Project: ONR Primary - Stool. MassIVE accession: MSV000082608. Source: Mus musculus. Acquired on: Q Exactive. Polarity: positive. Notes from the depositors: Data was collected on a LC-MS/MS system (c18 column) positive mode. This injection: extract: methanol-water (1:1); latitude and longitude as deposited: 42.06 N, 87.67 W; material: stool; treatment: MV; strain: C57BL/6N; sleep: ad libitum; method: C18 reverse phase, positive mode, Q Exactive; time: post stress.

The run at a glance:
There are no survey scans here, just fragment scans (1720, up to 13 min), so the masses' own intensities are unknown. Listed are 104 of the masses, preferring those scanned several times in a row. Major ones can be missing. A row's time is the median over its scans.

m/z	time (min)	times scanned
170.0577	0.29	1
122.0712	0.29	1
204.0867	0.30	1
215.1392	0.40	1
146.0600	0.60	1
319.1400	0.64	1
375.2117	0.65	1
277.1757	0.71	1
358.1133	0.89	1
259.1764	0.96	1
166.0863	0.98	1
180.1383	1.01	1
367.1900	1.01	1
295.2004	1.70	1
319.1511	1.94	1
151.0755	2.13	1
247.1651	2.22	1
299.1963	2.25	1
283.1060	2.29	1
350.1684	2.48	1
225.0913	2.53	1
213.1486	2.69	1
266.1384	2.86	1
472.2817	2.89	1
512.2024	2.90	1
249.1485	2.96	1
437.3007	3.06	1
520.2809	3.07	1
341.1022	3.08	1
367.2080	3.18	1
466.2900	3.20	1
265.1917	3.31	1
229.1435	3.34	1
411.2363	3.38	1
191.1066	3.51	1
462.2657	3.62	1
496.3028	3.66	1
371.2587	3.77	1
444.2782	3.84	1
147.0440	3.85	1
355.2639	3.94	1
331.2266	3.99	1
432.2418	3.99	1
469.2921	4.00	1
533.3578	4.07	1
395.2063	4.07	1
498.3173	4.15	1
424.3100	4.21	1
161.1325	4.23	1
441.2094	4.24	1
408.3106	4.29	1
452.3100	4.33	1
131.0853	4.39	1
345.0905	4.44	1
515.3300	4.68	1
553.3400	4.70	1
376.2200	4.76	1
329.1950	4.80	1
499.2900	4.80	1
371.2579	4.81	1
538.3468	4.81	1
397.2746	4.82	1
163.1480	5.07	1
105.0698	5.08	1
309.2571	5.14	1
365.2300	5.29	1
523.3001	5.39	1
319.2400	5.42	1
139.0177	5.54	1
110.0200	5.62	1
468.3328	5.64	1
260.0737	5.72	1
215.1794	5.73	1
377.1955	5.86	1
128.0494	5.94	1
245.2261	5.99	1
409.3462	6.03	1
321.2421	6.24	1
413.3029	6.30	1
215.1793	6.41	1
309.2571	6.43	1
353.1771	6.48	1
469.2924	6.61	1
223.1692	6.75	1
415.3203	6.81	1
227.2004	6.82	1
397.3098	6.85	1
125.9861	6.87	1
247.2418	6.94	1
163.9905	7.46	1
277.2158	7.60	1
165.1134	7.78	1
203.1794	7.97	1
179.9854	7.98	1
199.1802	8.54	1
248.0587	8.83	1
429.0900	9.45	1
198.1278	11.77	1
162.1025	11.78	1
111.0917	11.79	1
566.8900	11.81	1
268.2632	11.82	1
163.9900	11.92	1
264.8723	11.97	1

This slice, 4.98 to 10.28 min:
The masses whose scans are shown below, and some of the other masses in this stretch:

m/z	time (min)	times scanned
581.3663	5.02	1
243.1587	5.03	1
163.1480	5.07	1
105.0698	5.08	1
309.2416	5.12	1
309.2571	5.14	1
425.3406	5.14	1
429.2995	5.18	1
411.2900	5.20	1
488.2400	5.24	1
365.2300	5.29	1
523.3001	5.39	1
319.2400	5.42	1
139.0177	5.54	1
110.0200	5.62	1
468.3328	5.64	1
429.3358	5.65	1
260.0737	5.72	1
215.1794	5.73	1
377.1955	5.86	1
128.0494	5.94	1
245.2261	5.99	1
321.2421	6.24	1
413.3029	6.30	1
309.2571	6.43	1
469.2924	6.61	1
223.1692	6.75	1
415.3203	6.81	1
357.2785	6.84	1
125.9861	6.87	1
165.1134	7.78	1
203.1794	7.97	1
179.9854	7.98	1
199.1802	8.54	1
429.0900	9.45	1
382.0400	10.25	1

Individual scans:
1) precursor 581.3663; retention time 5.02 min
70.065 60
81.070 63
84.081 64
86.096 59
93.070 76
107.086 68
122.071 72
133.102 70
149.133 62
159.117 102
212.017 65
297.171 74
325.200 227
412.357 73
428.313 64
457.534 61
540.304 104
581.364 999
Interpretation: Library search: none. Formula: undetermined. Low-mass fragments fit 159.117 C12H15+, 149.133 C11H17+, 133.102 C10H13+, 122.071 C6H8N3+, 107.086 C8H11+, 93.070 C7H9+, 86.096 C5H12N+, 84.081 C5H10N+, 81.070 C6H9+, 70.065 C4H8N+.

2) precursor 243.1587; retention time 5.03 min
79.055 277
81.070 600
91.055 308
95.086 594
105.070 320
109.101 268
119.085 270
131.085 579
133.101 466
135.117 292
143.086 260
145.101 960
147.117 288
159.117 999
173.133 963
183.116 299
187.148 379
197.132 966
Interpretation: The ion is C13H23O4+. Estimated probability 0.93.
Fragment ions: 79.055 = C6H7+ | 81.070 = C6H9+ | 91.055 = C7H7+ | 95.086 = C7H11+ | 105.070 = C8H9+ | 109.101 = C8H13+ | 119.085 = C9H11+ | 131.085 = C10H11+ | 133.101 = C10H13+ | 135.117 = C10H15+ | 143.086 = C11H11+ | 145.101 = C11H13+ | 147.117 = C11H15+ | 159.117 = C12H15+

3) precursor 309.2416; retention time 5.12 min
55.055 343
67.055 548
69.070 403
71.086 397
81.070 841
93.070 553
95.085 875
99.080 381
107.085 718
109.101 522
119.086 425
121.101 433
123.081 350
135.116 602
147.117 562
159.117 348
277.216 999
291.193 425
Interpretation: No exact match. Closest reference: FA 18:3;O ([M+H]+ 295.2268), shifted by +14.0157 (+CH2). Ion C19H33O3+, neutral C19H32O3. The formula is firmer than the structure.
Fragment ions: 55.055 = C4H7+ | 67.055 = C5H7+ | 69.070 = C5H9+ | 71.086 = C5H11+ | 81.070 = C6H9+ | 93.070 = C7H9+ | 95.085 = C7H11+ | 99.080 = C6H11O+ | 107.085 = C8H11+ | 109.101 = C8H13+ | 119.086 = C9H11+ | 121.101 = C9H13+ | 123.081 = C8H11O+ | 135.116 = C10H15+ | 147.117 = C11H15+ | 277.216 = C18H29O2+

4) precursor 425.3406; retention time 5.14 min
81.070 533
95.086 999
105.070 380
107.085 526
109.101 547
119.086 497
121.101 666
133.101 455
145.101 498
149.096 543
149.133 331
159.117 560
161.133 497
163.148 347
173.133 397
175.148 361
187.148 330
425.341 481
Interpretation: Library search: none. Formula: undetermined. Low-mass fragments fit 173.133 C13H17+, 163.148 C12H19+, 161.133 C12H17+, 159.117 C12H15+, 149.133 C11H17+, 149.096 C10H13O+, 145.101 C11H13+, 133.101 C10H13+, 121.101 C9H13+, 119.086 C9H11+, 109.101 C8H13+, 107.085 C8H11+, 105.070 C8H9+, 95.086 C7H11+, 81.070 C6H9+.

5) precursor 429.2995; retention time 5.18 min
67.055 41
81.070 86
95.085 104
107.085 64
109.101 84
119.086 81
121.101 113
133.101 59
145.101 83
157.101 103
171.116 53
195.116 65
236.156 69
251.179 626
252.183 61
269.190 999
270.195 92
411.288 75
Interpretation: The ion is C27H41O4+. Estimated probability 1.00. Likely class: Steroids and steroid derivatives.
Fragment ions: 67.055 = C5H7+ | 81.070 = C6H9+ | 95.085 = C7H11+ | 107.085 = C8H11+ | 109.101 = C8H13+ | 119.086 = C9H11+ | 121.101 = C9H13+ | 133.101 = C10H13+ | 145.101 = C11H13+ | 157.101 = C12H13+ | 171.116 = C13H15+ | 195.116 = C15H15+ | 251.179 = C19H23+ | 269.190 = C19H25O+ | 411.288 = C27H39O3+

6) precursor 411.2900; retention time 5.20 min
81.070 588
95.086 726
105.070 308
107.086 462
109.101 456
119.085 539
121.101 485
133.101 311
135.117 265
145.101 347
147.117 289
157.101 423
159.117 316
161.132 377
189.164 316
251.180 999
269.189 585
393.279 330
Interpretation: The ion is C27H39O3+. Estimated probability 1.00.
Fragment ions: 81.070 = C6H9+ | 95.086 = C7H11+ | 105.070 = C8H9+ | 107.086 = C8H11+ | 109.101 = C8H13+ | 119.085 = C9H11+ | 121.101 = C9H13+ | 133.101 = C10H13+ | 135.117 = C10H15+ | 145.101 = C11H13+ | 147.117 = C11H15+ | 157.101 = C12H13+ | 159.117 = C12H15+ | 161.132 = C12H17+ | 189.164 = C14H21+ | 251.180 = C19H23+ | 269.189 = C19H25O+ | 393.279 = C27H37O2+

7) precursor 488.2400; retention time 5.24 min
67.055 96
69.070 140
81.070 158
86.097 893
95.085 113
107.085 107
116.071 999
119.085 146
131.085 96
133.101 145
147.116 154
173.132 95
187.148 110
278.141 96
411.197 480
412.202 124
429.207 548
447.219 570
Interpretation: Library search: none. Formula: undetermined. Low-mass fragments fit 173.132 C13H17+, 147.116 C11H15+, 133.101 C10H13+, 131.085 C10H11+, 119.085 C9H11+, 116.071 C5H10NO2+, 107.085 C8H11+, 95.085 C7H11+, 86.097 C5H12N+, 81.070 C6H9+, 69.070 C5H9+, 67.055 C5H7+.

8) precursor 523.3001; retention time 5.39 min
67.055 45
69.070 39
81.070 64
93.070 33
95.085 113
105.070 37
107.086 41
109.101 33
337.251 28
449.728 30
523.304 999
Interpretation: Ion formula probably C30H44NaO6+. Another ion of the same compound would help confirm this. Estimated probability 0.71.
Fragment ions: 67.055 = C5H7+ | 69.070 = C5H9+ | 81.070 = C6H9+ | 93.070 = C7H9+ | 95.085 = C7H11+ | 105.070 = C8H9+ | 107.086 = C8H11+ | 109.101 = C8H13+ | 337.251 = C22H34NaO+ | 523.304 = C30H44NaO6+ precursor

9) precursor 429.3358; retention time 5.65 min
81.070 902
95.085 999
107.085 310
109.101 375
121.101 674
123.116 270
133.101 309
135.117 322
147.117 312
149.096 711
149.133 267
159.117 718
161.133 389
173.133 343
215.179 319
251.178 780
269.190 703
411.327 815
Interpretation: The ion is C28H45O3+. Estimated probability 1.00.
Fragment ions: 81.070 = C6H9+ | 95.085 = C7H11+ | 107.085 = C8H11+ | 109.101 = C8H13+ | 121.101 = C9H13+ | 123.116 = C9H15+ | 133.101 = C10H13+ | 135.117 = C10H15+ | 147.117 = C11H15+ | 149.096 = C10H13O+ | 149.133 = C11H17+ | 159.117 = C12H15+ | 161.133 = C12H17+ | 173.133 = C13H17+ | 215.179 = C16H23+ | 269.190 = C19H25O+ | 411.327 = C28H43O2+

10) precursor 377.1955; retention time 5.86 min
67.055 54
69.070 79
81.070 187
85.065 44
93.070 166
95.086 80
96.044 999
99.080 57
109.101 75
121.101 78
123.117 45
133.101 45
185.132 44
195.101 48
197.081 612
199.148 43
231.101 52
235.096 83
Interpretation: Ion formula probably C21H29O6+. This spectrum alone may not be enough to confirm it.

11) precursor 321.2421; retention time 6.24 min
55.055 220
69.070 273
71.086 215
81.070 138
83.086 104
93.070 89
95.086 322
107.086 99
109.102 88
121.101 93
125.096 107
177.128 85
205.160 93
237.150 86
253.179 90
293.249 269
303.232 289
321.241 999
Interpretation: The ion is C20H33O3+. Estimated probability 0.99.
Fragment ions: 55.055 = C4H7+ | 69.070 = C5H9+ | 71.086 = C5H11+ | 81.070 = C6H9+ | 83.086 = C6H11+ | 93.070 = C7H9+ | 95.086 = C7H11+ | 107.086 = C8H11+ | 109.102 = C8H13+ | 121.101 = C9H13+ | 125.096 = C8H13O+ | 177.128 = C12H17O+ | 253.179 = C15H25O3+ | 293.249 = C19H33O2+ | 303.232 = C20H31O2+ | 321.241 = C20H33O3+ precursor

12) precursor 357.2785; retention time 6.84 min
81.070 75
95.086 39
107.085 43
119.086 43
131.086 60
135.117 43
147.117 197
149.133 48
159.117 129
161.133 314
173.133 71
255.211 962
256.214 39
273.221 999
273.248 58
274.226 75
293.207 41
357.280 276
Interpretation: The ion is C24H37O2+. Estimated probability 0.99. Likely class: Steroids and steroid derivatives.
Fragment ions: 81.070 = C6H9+ | 107.085 = C8H11+ | 119.086 = C9H11+ | 131.086 = C10H11+ | 135.117 = C10H15+ | 147.117 = C11H15+ | 149.133 = C11H17+ | 159.117 = C12H15+ | 161.133 = C12H17+ | 173.133 = C13H17+ | 255.211 = C19H27+ | 273.221 = C19H29O+ | 357.280 = C24H37O2+ precursor

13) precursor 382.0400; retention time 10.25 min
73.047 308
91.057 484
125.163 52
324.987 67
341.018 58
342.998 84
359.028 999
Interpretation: Reads as siloxane background ion. Estimated probability 0.95.

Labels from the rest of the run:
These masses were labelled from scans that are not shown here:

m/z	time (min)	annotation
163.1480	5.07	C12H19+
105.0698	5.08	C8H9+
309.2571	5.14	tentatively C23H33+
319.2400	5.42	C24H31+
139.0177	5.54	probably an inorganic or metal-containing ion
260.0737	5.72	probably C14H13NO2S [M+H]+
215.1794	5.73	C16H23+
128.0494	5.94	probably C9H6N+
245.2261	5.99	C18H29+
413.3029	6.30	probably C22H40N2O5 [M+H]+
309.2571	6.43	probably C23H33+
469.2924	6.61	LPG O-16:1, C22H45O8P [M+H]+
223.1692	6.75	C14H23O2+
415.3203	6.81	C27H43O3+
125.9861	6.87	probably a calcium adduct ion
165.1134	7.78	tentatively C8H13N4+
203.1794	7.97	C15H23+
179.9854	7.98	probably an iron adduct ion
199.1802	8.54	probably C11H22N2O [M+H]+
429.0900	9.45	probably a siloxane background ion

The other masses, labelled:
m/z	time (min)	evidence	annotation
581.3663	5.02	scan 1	unlabelled
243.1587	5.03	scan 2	C13H23O4+
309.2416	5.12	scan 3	probably C19H32O3 [M+H]+
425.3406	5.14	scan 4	unlabelled
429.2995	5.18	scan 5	C27H41O4+
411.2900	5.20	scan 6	C27H39O3+
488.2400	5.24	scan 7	unlabelled
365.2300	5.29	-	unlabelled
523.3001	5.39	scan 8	tentatively C30H44NaO6+
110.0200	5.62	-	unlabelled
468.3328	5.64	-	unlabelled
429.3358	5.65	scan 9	C28H45O3+
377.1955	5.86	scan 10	tentatively C21H29O6+
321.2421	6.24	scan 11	C20H33O3+
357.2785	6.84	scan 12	C24H37O2+
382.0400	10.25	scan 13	probably a siloxane background ion